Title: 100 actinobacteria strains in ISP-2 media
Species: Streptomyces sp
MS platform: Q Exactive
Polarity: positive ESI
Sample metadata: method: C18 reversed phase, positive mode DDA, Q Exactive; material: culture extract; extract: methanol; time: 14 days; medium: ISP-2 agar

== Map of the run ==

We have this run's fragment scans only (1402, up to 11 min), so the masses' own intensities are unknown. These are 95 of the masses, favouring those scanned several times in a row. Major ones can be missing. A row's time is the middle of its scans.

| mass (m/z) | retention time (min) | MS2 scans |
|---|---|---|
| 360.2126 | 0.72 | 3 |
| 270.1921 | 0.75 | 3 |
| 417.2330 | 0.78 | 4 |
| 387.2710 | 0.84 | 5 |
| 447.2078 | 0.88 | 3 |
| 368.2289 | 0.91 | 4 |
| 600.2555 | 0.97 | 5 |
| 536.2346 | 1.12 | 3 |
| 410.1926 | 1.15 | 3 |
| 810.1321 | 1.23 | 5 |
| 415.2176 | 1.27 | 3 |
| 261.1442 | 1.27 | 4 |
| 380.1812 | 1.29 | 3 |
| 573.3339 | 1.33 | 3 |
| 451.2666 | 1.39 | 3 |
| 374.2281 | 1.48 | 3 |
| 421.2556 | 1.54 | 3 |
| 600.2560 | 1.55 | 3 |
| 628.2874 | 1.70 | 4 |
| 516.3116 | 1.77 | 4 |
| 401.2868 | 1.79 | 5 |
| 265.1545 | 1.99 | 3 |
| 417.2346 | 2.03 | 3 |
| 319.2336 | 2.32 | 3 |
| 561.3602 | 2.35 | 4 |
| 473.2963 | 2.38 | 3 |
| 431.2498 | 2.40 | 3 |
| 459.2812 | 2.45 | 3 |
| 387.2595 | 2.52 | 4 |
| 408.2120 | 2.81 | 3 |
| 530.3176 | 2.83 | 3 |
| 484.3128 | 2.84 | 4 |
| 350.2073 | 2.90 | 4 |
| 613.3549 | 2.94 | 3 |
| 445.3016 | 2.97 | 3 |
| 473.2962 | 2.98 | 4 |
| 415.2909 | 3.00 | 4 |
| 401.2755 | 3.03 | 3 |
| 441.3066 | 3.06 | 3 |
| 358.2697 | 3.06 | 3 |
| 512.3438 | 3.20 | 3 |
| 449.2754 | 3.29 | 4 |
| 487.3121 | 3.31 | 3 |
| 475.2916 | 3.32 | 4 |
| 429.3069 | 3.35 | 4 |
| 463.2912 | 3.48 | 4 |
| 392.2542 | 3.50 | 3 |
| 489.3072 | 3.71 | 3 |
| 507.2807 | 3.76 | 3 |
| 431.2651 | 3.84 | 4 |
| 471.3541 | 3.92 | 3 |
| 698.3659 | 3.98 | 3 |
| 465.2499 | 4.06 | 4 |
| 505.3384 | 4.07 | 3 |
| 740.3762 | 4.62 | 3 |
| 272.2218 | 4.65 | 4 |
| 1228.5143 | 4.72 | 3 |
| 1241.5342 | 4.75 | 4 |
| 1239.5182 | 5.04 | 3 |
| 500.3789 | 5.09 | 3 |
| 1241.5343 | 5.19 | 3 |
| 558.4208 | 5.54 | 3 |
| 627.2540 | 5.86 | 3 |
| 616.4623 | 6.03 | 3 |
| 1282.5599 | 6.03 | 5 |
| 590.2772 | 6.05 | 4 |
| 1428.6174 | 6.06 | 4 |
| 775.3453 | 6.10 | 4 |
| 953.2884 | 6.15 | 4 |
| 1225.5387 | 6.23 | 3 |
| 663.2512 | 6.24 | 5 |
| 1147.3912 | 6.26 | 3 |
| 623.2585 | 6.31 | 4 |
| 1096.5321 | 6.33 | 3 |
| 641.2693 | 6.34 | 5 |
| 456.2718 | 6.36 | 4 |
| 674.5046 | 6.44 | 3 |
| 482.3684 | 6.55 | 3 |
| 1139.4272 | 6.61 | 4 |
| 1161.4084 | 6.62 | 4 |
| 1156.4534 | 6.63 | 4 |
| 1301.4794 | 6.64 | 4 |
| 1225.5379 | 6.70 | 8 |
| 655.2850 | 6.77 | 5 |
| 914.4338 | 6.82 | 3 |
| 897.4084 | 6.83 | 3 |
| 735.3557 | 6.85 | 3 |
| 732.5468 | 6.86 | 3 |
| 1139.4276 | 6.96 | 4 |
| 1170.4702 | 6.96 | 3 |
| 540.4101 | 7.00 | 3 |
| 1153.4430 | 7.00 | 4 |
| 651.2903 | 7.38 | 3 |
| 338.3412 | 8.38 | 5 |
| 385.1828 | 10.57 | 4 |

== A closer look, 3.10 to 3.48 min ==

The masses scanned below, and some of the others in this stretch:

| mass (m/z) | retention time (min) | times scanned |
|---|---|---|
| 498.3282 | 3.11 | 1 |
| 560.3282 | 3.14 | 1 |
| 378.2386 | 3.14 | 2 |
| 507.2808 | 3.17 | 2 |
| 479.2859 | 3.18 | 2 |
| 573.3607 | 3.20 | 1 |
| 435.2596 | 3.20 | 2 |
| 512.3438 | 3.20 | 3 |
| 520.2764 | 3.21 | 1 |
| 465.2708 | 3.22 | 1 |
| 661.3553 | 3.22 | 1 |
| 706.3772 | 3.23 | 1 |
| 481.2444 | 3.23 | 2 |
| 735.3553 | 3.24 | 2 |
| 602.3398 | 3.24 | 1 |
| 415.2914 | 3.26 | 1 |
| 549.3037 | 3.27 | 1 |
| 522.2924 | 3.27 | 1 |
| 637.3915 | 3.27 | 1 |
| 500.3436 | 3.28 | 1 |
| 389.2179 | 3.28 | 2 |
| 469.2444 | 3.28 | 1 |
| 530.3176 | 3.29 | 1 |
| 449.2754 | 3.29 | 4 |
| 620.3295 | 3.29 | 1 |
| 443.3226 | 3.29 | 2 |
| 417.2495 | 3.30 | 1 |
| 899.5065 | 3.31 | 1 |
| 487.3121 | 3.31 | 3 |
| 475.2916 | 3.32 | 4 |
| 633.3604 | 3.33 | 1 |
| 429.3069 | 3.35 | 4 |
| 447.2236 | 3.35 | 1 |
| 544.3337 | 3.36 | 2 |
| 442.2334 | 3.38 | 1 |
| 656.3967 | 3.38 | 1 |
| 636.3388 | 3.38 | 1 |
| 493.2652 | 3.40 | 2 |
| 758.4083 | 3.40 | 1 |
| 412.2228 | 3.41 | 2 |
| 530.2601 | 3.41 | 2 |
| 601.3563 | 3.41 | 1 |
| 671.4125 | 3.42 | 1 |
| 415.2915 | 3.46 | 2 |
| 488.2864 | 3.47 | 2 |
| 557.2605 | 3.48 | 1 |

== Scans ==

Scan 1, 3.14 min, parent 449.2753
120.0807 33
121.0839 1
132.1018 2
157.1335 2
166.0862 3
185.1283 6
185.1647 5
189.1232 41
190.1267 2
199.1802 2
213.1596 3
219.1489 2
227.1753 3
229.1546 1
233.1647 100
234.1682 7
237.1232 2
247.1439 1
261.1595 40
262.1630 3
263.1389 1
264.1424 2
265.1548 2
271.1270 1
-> C23H37N4O5+; most likely C23H36N4O5 as [M+H]+. No structure assigned.
Peak formulas, by exact mass: 261.1595: C15H21N2O2+ (C8H16N2O3 lost); 233.1647: C14H21N2O+; 189.1232: C8H17N2O3+; 185.1647: C10H21N2O+; 185.1283: C9H17N2O2+; 120.0807: C8H10N+

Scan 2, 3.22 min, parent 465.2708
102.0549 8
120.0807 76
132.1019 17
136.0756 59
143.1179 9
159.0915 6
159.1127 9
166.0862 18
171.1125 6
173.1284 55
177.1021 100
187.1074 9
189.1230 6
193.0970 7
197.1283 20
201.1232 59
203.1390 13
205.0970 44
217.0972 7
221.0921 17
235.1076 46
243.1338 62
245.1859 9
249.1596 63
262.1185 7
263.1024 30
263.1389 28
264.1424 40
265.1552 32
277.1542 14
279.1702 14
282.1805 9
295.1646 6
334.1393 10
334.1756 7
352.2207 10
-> C23H37N4O6+; most likely C23H36N4O6 as [M+H]+. No structure assigned.
Peak formulas, by exact mass: 334.1756: C17H24N3O4+ (C6H13NO2 lost); 334.1393: C16H20N3O5+ (C7H17NO lost); 295.1646: C15H23N2O4+ (C8H14N2O2 lost); 282.1805: C14H24N3O3+ (C9H13NO3 lost); 279.1702: C15H23N2O3+ (C8H14N2O3 lost); 277.1542: C15H21N2O3+ (C8H16N2O3 lost); 265.1552: C14H21N2O3+; 263.1389: C14H19N2O3+; 263.1024: C13H15N2O4+; 262.1185: C13H16N3O3+; 249.1596: C14H21N2O2+; 245.1859: C12H25N2O3+; 243.1338: C11H19N2O4+; 235.1076: C12H15N2O3+; 221.0921: C11H13N2O3+; 217.0972: C12H13N2O2+; 205.0970: C11H13N2O2+; 203.1390: C9H19N2O3+; 201.1232: C9H17N2O3+; 197.1283: C10H17N2O2+; 193.0970: C10H13N2O2+; 189.1230: C8H17N2O3+; 187.1074: C8H15N2O3+; 177.1021: C10H13N2O+; 173.1284: C8H17N2O2+; 171.1125: C8H15N2O2+; 166.0862: C9H12NO2+; 159.1127: C7H15N2O2+; 159.0915: C10H11N2+; 143.1179: C7H15N2O+; 136.0756: C8H10NO+; 132.1019: C6H14NO2+; 120.0807: C8H10N+; 102.0549: C4H8NO2+

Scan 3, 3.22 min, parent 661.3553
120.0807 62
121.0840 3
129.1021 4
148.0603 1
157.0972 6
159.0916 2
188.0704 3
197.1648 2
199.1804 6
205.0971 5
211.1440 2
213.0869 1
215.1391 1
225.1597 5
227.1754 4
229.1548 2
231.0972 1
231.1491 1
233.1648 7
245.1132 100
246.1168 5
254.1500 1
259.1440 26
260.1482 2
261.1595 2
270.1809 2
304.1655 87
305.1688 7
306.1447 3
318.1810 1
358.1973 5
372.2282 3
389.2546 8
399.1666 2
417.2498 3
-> C32H49N6O9+; most likely C32H48N6O9 as [M+H]+. No structure assigned.
Peak formulas, by exact mass: 358.1973: C16H28N3O6+; 304.1655: C16H22N3O3+; 259.1440: C15H19N2O2+; 245.1132: C10H17N2O5+; 233.1648: C14H21N2O+; 227.1754: C12H23N2O2+; 225.1597: C12H21N2O2+; 205.0971: C11H13N2O2+; 199.1804: C11H23N2O+; 157.0972: C7H13N2O2+; 129.1021: C6H13N2O+; 120.0807: C8H10N+

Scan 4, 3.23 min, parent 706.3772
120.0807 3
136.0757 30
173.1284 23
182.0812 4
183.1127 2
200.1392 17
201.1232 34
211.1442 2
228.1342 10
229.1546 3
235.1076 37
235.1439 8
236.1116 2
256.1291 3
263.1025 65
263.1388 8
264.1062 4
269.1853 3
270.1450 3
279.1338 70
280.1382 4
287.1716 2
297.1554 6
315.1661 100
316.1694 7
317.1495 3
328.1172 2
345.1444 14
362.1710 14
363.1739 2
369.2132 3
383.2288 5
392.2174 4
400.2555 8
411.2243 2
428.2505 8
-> Tentative composition C33H52N7O10+.
Peak formulas, by exact mass: 263.1388: C14H19N2O3+; 235.1439: C13H19N2O2+; 235.1076: C12H15N2O3+; 228.1342: C10H18N3O3+; 201.1232: C9H17N2O3+; 200.1392: C9H18N3O2+; 182.0812: C9H12NO3+; 173.1284: C8H17N2O2+; 136.0757: C8H10NO+

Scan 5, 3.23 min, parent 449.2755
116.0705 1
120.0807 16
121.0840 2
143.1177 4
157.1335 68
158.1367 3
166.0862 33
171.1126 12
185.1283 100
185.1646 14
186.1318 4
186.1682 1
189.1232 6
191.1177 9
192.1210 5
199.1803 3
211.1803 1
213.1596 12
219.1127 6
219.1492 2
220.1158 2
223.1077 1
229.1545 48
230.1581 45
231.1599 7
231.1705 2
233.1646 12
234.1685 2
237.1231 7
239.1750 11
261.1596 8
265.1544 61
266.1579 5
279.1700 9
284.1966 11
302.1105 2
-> C23H37N4O5+; most likely C23H36N4O5 as [M+H]+. No structure assigned. Likely class: Polypeptides.
Peak formulas, by exact mass: 284.1966: C14H26N3O3+ (C9H11NO2 lost); 279.1700: C15H23N2O3+ (C8H14N2O2 lost); 265.1544: C14H21N2O3+ (C9H16N2O2 lost); 261.1596: C15H21N2O2+ (C8H16N2O3 lost); 239.1750: C13H23N2O2+; 237.1231: C12H17N2O3+; 233.1646: C14H21N2O+; 229.1545: C11H21N2O3+; 219.1127: C12H15N2O2+; 213.1596: C11H21N2O2+; 191.1177: C11H15N2O+; 189.1232: C8H17N2O3+; 185.1646: C10H21N2O+; 185.1283: C9H17N2O2+; 171.1126: C8H15N2O2+; 166.0862: C9H12NO2+; 157.1335: C8H17N2O+; 143.1177: C7H15N2O+; 120.0807: C8H10N+

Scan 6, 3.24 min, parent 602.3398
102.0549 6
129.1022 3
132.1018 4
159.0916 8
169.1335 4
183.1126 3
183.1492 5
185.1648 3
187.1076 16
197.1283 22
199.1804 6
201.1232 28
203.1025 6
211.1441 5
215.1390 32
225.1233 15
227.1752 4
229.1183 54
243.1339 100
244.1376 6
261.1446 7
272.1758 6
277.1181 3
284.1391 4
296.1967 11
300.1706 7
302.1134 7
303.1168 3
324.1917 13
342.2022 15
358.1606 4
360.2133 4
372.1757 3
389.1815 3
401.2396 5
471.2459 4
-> C27H48N5O10+; most likely C27H47N5O10 as [M+H]+. No structure assigned.
Peak formulas, by exact mass: 360.2133: C16H30N3O6+; 342.2022: C16H28N3O5+; 324.1917: C16H26N3O4+; 302.1134: C15H16N3O4+; 300.1706: C17H22N3O2+; 296.1967: C15H26N3O3+; 284.1391: C16H18N3O2+; 272.1758: C16H22N3O+; 261.1446: C11H21N2O5+; 243.1339: C11H19N2O4+; 229.1183: C10H17N2O4+; 227.1752: C12H23N2O2+; 225.1233: C11H17N2O3+; 215.1390: C10H19N2O3+; 211.1441: C11H19N2O2+; 203.1025: C8H15N2O4+; 201.1232: C9H17N2O3+; 199.1804: C11H23N2O+; 197.1283: C10H17N2O2+; 187.1076: C8H15N2O3+; 183.1492: C10H19N2O+; 169.1335: C9H17N2O+; 159.0916: C10H11N2+; 132.1018: C6H14NO2+; 102.0549: C4H8NO2+

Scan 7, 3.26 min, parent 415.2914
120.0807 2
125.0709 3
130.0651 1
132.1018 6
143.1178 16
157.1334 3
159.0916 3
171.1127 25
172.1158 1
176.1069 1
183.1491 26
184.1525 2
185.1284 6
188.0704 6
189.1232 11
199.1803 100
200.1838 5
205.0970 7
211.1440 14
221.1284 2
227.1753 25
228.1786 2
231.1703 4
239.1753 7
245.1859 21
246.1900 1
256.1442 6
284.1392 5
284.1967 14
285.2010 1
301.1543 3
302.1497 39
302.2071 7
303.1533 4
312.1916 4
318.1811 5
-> C20H39N4O5+; most likely C20H38N4O5 as [M+H]+. No structure assigned. Likely class: Polypeptides.
Peak formulas, by exact mass: 302.2071: C14H28N3O4+ (C6H11NO lost); 284.1967: C14H26N3O3+ (C6H13NO2 lost); 245.1859: C12H25N2O3+ (C8H14N2O2 lost); 239.1753: C13H23N2O2+ (C7H16N2O3 lost); 227.1753: C12H23N2O2+ (C8H16N2O3 lost); 211.1440: C11H19N2O2+; 205.0970: C11H13N2O2+; 199.1803: C11H23N2O+; 189.1232: C8H17N2O3+; 188.0704: C11H10NO2+; 185.1284: C9H17N2O2+; 183.1491: C10H19N2O+; 171.1127: C8H15N2O2+; 143.1178: C7H15N2O+; 132.1018: C6H14NO2+

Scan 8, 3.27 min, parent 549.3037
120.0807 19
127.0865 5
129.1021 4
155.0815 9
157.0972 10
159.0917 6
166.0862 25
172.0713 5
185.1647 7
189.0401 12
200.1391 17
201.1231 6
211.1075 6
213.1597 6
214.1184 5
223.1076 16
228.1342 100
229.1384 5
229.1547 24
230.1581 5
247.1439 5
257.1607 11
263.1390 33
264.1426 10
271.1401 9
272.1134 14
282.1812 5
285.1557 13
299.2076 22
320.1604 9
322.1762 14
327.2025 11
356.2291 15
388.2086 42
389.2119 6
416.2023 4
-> Tentative composition C26H41N6O7+.
Peak formulas, by exact mass: 388.2086: C17H30N3O7+ (C9H11N3 lost); 356.2291: C16H30N5O4+ (C10H11NO3 lost); 327.2025: C15H27N4O4+; 322.1762: C16H24N3O4+; 320.1604: C16H22N3O4+; 299.2076: C14H27N4O3+; 285.1557: C12H21N4O4+; 282.1812: C14H24N3O3+; 271.1401: C11H19N4O4+; 263.1390: C14H19N2O3+; 257.1607: C11H21N4O3+; 247.1439: C14H19N2O2+; 229.1547: C11H21N2O3+; 228.1342: C10H18N3O3+; 223.1076: C11H15N2O3+; 214.1184: C9H16N3O3+; 213.1597: C11H21N2O2+; 211.1075: C10H15N2O3+; 201.1231: C9H17N2O3+; 200.1391: C9H18N3O2+; 185.1647: C10H21N2O+; 172.0713: C6H10N3O3+; 166.0862: C9H12NO2+; 159.0917: C10H11N2+; 157.0972: C7H13N2O2+; 155.0815: C7H11N2O2+; 129.1021: C6H13N2O+; 127.0865: C6H11N2O+; 120.0807: C8H10N+

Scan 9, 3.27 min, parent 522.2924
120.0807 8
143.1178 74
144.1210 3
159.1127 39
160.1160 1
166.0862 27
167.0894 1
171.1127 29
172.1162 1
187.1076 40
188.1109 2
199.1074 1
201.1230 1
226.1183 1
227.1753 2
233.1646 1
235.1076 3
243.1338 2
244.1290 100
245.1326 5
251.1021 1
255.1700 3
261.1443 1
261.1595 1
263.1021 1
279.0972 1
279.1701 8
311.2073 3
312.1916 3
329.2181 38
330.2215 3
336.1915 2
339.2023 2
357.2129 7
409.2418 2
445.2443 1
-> C25H40N5O7+; most likely C25H39N5O7 as [M+H]+. No structure assigned. Likely class: Polypeptides.
Peak formulas, by exact mass: 357.2129: C16H29N4O5+ (C9H11NO2 lost); 329.2181: C15H29N4O4+ (C10H11NO3 lost); 279.1701: C15H23N2O3+; 244.1290: C10H18N3O4+; 187.1076: C8H15N2O3+; 171.1127: C8H15N2O2+; 166.0862: C9H12NO2+; 159.1127: C7H15N2O2+; 143.1178: C7H15N2O+; 120.0807: C8H10N+

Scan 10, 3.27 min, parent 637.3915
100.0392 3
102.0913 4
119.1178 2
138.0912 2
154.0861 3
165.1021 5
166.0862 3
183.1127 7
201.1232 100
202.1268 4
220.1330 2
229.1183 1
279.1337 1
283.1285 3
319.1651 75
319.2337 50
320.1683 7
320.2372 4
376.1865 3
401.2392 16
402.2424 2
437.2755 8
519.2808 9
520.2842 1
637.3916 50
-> Tentatively legonoxamine A, NCCCCCN(O)C(=O)CCC(=O)NCCCCCN(O)C(=O)CCC(=O)NCCCCCN(O)C(=O)Cc1ccccc1 (C31H52N6O8, [M+H]+). Likely class: Benzene and substituted derivatives.
Peak formulas, by exact mass: 637.3916: C31H53N6O8+ (precursor); 519.2808: C26H39N4O7+ (C5H14N2O lost); 437.2755: C22H37N4O5+; 401.2392: C18H33N4O6+; 319.2337: C14H31N4O4+; 201.1232: C9H17N2O3+; 183.1127: C9H15N2O2+; 165.1021: C9H13N2O+
Structure candidates for C31H52N6O8 [M+H]+, most likely first: legonoxamine A, NCCCCCN(O)C(=O)CCC(=O)NCCCCCN(O)C(=O)CCC(=O)NCCCCCN(O)C(=O)Cc1ccccc1 0.56; none of these 0.44

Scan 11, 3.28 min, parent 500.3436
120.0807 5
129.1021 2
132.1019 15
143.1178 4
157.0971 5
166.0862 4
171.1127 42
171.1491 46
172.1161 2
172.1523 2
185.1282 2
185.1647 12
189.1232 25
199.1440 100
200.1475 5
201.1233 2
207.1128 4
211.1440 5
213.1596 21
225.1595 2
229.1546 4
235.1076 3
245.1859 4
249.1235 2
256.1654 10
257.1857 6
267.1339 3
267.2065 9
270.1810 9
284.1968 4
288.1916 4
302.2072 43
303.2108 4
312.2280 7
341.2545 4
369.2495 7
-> C24H46N5O6+; most likely C24H45N5O6 as [M+H]+. No structure assigned.
Peak formulas, by exact mass: 369.2495: C18H33N4O4+ (C6H13NO2 lost); 341.2545: C17H33N4O3+ (C7H13NO3 lost); 312.2280: C16H30N3O3+ (C8H16N2O3 lost); 302.2072: C14H28N3O4+ (C10H18N2O2 lost); 270.1810: C13H24N3O3+; 267.2065: C15H27N2O2+; 257.1857: C13H25N2O3+; 256.1654: C12H22N3O3+; 213.1596: C11H21N2O2+; 211.1440: C11H19N2O2+; 199.1440: C10H19N2O2+; 189.1232: C8H17N2O3+; 185.1647: C10H21N2O+; 171.1491: C9H19N2O+; 171.1127: C8H15N2O2+; 157.0971: C7H13N2O2+; 143.1178: C7H15N2O+; 132.1019: C6H14NO2+; 120.0807: C8H10N+

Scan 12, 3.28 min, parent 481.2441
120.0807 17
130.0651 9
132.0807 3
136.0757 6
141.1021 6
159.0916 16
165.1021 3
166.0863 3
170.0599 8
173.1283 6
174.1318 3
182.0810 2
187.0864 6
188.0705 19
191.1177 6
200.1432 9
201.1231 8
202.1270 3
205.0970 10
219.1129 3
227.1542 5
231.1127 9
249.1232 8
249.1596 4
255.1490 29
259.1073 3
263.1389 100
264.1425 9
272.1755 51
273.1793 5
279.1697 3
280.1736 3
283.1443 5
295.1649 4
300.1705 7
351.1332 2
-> Low-mass fragments fit 159.0916 C10H11N2+, 130.0651 C9H8N+, 120.0807 C8H10N+. Tentative formulas, best first: C26H33N4O5+ 0.11.

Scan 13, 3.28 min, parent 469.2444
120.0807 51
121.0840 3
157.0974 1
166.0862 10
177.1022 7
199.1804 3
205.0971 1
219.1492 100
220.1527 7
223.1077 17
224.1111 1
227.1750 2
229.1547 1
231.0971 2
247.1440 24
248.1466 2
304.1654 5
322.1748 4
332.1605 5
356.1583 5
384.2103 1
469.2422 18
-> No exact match. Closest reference: PheGlyGlyPhe, NC(Cc1ccccc1)C(=O)NCC(=O)NCC(=O)NC(Cc1ccccc1)C(=O)O ([M+H]+ 427.1976), shifted by +42.0470 (+C3H6). Formula C25H32N4O5, [M+H]+. The link is tentative.
Peak formulas, by exact mass: 469.2422: C25H33N4O5+ (precursor); 332.1605: C17H22N3O4+ (C8H11NO lost); 322.1748: C16H24N3O4+ (C9H9NO lost); 304.1654: C16H22N3O3+ (C9H11NO2 lost); 247.1440: C14H19N2O2+; 223.1077: C11H15N2O3+; 219.1492: C13H19N2O+; 205.0971: C11H13N2O2+; 177.1022: C10H13N2O+; 166.0862: C9H12NO2+; 157.0974: C7H13N2O2+; 120.0807: C8H10N+

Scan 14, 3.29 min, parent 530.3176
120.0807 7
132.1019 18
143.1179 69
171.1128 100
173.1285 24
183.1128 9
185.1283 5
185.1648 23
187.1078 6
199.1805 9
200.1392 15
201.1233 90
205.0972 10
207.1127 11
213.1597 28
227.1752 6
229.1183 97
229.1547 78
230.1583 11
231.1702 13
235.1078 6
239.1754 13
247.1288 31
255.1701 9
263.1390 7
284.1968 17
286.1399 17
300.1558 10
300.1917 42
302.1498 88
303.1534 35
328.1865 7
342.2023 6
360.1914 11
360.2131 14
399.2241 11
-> C24H44N5O8+; most likely C24H43N5O8 as [M+H]+. No structure assigned.
Peak formulas, by exact mass: 399.2241: C18H31N4O6+ (C6H13NO2 lost); 360.2131: C16H30N3O6+ (C8H14N2O2 lost); 360.1914: C21H28O5+•; 342.2023: C16H28N3O5+ (C8H16N2O3 lost); 328.1865: C15H26N3O5+; 300.1917: C14H26N3O4+; 300.1558: C13H22N3O5+; 286.1399: C12H20N3O5+; 284.1968: C14H26N3O3+; 263.1390: C14H19N2O3+; 255.1701: C13H23N2O3+; 247.1288: C10H19N2O5+; 239.1754: C13H23N2O2+; 235.1078: C12H15N2O3+; 231.1702: C11H23N2O3+; 229.1547: C11H21N2O3+; 229.1183: C10H17N2O4+; 227.1752: C12H23N2O2+; 213.1597: C11H21N2O2+; 207.1127: C11H15N2O2+; 205.0972: C11H13N2O2+; 201.1233: C9H17N2O3+; 200.1392: C9H18N3O2+; 199.1805: C11H23N2O+; 187.1078: C8H15N2O3+; 185.1648: C10H21N2O+; 185.1283: C9H17N2O2+; 183.1128: C9H15N2O2+; 173.1285: C8H17N2O2+; 171.1128: C8H15N2O2+; 143.1179: C7H15N2O+; 132.1019: C6H14NO2+; 120.0807: C8H10N+

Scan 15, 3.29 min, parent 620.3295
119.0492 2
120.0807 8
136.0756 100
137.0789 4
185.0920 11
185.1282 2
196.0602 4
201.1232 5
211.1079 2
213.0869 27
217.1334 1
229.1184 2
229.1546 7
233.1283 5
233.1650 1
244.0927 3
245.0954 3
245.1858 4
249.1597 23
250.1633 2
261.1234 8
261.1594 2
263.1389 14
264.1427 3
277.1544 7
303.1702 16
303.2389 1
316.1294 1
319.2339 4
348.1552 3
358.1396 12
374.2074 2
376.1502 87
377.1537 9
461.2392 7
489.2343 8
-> C30H46N5O9+; most likely C30H45N5O9 as [M+H]+. No structure assigned. Likely class: Polypeptides.
Peak formulas, by exact mass: 489.2343: C24H33N4O7+ (C6H13NO2 lost); 461.2392: C23H33N4O6+ (C7H13NO3 lost); 376.1502: C18H22N3O6+; 358.1396: C18H20N3O5+; 319.2339: C14H31N4O4+; 303.1702: C17H23N2O3+; 277.1544: C15H21N2O3+; 263.1389: C14H19N2O3+; 261.1234: C14H17N2O3+; 249.1597: C14H21N2O2+; 233.1283: C13H17N2O2+; 229.1546: C11H21N2O3+; 213.0869: C9H13N2O4+; 201.1232: C9H17N2O3+; 196.0602: C9H10NO4+; 185.0920: C8H13N2O3+; 136.0756: C8H10NO+; 120.0807: C8H10N+

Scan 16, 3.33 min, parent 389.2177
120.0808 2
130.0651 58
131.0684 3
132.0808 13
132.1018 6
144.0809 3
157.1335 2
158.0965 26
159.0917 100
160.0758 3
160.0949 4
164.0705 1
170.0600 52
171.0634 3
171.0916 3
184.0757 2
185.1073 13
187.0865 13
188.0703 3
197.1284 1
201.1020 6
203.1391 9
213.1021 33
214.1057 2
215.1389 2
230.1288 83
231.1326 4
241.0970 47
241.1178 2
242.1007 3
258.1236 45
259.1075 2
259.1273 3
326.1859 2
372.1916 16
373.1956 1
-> Tentatively CC(C)CC(NC(=O)C(C)NC(=O)C(N)Cc1c[nH]c2ccccc12)C(=O)O or a related isomer (C20H28N4O4, [M+H]+).
Peak formulas, by exact mass: 372.1916: C20H26N3O4+ (NH3 lost); 258.1236: C14H16N3O2+ (C6H13NO2 lost); 241.0970: C14H13N2O2+ (C6H16N2O2 lost); 230.1288: C13H16N3O+ (C7H13NO3 lost); 213.1021: C13H13N2O+ (C7H16N2O3 lost); 203.1391: C9H19N2O3+ (C11H10N2O lost); 201.1020: C12H13N2O+ (C8H16N2O3 lost); 187.0865: C11H11N2O+; 185.1073: C12H13N2+; 170.0600: C11H8NO+; 159.0917: C10H11N2+; 158.0965: C11H12N+; 132.1018: C6H14NO2+; 132.0808: C9H10N+; 130.0651: C9H8N+
Structure candidates for C20H28N4O4 [M+H]+, most likely first: CC(C)CC(NC(=O)C(C)NC(=O)C(N)Cc1c[nH]c2ccccc12)C(=O)O 0.15; CCC(C)C(NC(=O)C(C)NC(=O)C(N)Cc1c[nH]c2ccccc12)C(=O)O 0.08; none of these 0.77

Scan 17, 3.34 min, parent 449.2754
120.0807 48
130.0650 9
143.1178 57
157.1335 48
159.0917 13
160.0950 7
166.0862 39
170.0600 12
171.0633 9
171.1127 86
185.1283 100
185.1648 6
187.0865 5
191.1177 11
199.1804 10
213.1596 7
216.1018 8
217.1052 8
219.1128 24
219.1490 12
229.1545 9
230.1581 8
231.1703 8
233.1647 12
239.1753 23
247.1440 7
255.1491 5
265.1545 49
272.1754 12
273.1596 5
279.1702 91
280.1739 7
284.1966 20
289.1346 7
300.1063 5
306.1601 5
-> C23H37N4O5+; most likely C23H36N4O5 as [M+H]+. No structure assigned. Likely class: Polypeptides.
Peak formulas, by exact mass: 284.1966: C14H26N3O3+ (C9H11NO2 lost); 279.1702: C15H23N2O3+ (C8H14N2O2 lost); 273.1596: C16H21N2O2+ (C7H16N2O3 lost); 272.1754: C16H22N3O+ (C7H15NO4 lost); 265.1545: C14H21N2O3+ (C9H16N2O2 lost); 255.1491: C16H19N2O+ (C7H18N2O4 lost); 247.1440: C14H19N2O2+; 239.1753: C13H23N2O2+; 233.1647: C14H21N2O+; 231.1703: C11H23N2O3+; 229.1545: C11H21N2O3+; 219.1490: C13H19N2O+; 219.1128: C12H15N2O2+; 216.1018: C13H14NO2+; 213.1596: C11H21N2O2+; 199.1804: C11H23N2O+; 191.1177: C11H15N2O+; 187.0865: C11H11N2O+; 185.1648: C10H21N2O+; 185.1283: C9H17N2O2+; 171.1127: C8H15N2O2+; 170.0600: C11H8NO+; 166.0862: C9H12NO2+; 159.0917: C10H11N2+; 157.1335: C8H17N2O+; 143.1178: C7H15N2O+; 130.0650: C9H8N+; 120.0807: C8H10N+

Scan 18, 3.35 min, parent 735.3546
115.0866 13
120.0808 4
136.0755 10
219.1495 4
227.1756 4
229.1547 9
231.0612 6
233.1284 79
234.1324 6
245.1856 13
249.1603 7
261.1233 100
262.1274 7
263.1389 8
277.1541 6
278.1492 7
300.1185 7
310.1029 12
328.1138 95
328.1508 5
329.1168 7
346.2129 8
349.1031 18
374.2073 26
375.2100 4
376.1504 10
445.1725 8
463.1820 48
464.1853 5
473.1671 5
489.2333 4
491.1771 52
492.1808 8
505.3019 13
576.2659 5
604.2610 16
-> C34H51N6O12+; most likely C34H50N6O12 as [M+H]+. No structure assigned. Likely class: Polypeptides.
Peak formulas, by exact mass: 604.2610: C28H38N5O10+ (C6H13NO2 lost); 576.2659: C27H38N5O9+ (C7H13NO3 lost); 491.1771: C22H27N4O9+; 376.1504: C18H22N3O6+; 374.2073: C20H28N3O4+; 346.2129: C19H28N3O3+; 328.1508: C14H22N3O6+; 310.1029: C13H16N3O6+; 300.1185: C12H18N3O6+; 278.1492: C14H20N3O3+; 277.1541: C15H21N2O3+; 263.1389: C14H19N2O3+; 261.1233: C14H17N2O3+; 249.1603: C14H21N2O2+; 245.1856: C12H25N2O3+; 233.1284: C13H17N2O2+; 229.1547: C11H21N2O3+; 227.1756: C12H23N2O2+; 136.0755: C8H10NO+; 115.0866: C5H11N2O+

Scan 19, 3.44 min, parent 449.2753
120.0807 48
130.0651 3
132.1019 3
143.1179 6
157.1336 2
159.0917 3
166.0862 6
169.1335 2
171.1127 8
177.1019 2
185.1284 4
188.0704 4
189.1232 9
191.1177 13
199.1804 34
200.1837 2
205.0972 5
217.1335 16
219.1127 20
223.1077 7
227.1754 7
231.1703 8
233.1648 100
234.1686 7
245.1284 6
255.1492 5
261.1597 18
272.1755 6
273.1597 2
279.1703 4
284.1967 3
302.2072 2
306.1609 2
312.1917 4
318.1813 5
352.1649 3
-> C23H37N4O5+; most likely C23H36N4O5 as [M+H]+. No structure assigned. Likely class: Polypeptides.
Peak formulas, by exact mass: 318.1813: C17H24N3O3+ (C6H13NO2 lost); 279.1703: C15H23N2O3+ (C8H14N2O2 lost); 272.1755: C16H22N3O+ (C7H15NO4 lost); 261.1597: C15H21N2O2+ (C8H16N2O3 lost); 255.1492: C16H19N2O+ (C7H18N2O4 lost); 245.1284: C14H17N2O2+; 233.1648: C14H21N2O+; 231.1703: C11H23N2O3+; 227.1754: C12H23N2O2+; 223.1077: C11H15N2O3+; 219.1127: C12H15N2O2+; 217.1335: C13H17N2O+; 205.0972: C11H13N2O2+; 199.1804: C11H23N2O+; 191.1177: C11H15N2O+; 189.1232: C8H17N2O3+; 185.1284: C9H17N2O2+; 171.1127: C8H15N2O2+; 166.0862: C9H12NO2+; 143.1179: C7H15N2O+; 120.0807: C8H10N+

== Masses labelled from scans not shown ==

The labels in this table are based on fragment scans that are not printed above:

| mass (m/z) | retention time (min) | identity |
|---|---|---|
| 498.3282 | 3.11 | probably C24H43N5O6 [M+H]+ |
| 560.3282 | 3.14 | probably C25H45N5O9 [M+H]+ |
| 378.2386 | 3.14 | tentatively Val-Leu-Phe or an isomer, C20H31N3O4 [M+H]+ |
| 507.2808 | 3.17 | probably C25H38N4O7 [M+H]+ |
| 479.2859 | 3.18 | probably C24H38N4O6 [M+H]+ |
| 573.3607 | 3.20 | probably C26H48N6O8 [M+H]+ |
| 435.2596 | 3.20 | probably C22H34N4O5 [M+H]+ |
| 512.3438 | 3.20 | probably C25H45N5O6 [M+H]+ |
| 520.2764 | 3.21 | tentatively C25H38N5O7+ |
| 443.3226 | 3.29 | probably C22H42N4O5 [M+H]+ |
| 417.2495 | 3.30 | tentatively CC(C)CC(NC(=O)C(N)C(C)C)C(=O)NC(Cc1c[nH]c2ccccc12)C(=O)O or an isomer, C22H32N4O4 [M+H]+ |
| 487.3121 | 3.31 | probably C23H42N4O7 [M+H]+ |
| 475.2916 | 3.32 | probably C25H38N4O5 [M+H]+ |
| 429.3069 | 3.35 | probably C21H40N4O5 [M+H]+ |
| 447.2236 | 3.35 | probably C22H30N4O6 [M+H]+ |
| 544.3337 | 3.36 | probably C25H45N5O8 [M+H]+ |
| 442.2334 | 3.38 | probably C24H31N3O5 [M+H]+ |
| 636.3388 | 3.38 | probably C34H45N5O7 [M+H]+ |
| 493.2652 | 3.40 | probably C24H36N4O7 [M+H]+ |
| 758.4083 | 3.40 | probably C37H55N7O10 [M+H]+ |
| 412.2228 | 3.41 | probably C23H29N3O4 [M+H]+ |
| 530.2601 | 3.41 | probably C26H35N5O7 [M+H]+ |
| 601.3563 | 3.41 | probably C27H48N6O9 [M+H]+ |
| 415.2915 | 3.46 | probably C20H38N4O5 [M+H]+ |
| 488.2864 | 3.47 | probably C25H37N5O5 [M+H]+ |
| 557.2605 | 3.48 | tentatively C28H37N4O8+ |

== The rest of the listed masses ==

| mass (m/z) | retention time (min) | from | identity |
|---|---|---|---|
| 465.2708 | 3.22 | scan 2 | probably C23H36N4O6 [M+H]+ |
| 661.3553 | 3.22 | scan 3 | probably C32H48N6O9 [M+H]+ |
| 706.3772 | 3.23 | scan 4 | tentatively C33H52N7O10+ |
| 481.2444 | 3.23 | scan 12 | not assigned |
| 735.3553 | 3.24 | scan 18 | probably C34H50N6O12 [M+H]+ |
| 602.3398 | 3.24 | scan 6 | probably C27H47N5O10 [M+H]+ |
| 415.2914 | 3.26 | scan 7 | probably C20H38N4O5 [M+H]+ |
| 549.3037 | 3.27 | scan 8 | tentatively C26H41N6O7+ |
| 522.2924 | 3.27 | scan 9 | probably C25H39N5O7 [M+H]+ |
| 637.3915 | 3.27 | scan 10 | tentatively legonoxamine A, C31H52N6O8 [M+H]+ |
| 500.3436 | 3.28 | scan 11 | probably C24H45N5O6 [M+H]+ |
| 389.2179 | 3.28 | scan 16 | tentatively CC(C)CC(NC(=O)C(C)NC(=O)C(N)Cc1c[nH]c2ccccc12)C(=O)O or an isomer, C20H28N4O4 [M+H]+ |
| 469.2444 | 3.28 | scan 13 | probably C25H32N4O5 [M+H]+ |
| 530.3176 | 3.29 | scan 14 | probably C24H43N5O8 [M+H]+ |
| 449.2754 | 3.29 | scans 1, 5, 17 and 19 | probably C23H36N4O5 [M+H]+ |
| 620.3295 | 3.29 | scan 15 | probably C30H45N5O9 [M+H]+ |
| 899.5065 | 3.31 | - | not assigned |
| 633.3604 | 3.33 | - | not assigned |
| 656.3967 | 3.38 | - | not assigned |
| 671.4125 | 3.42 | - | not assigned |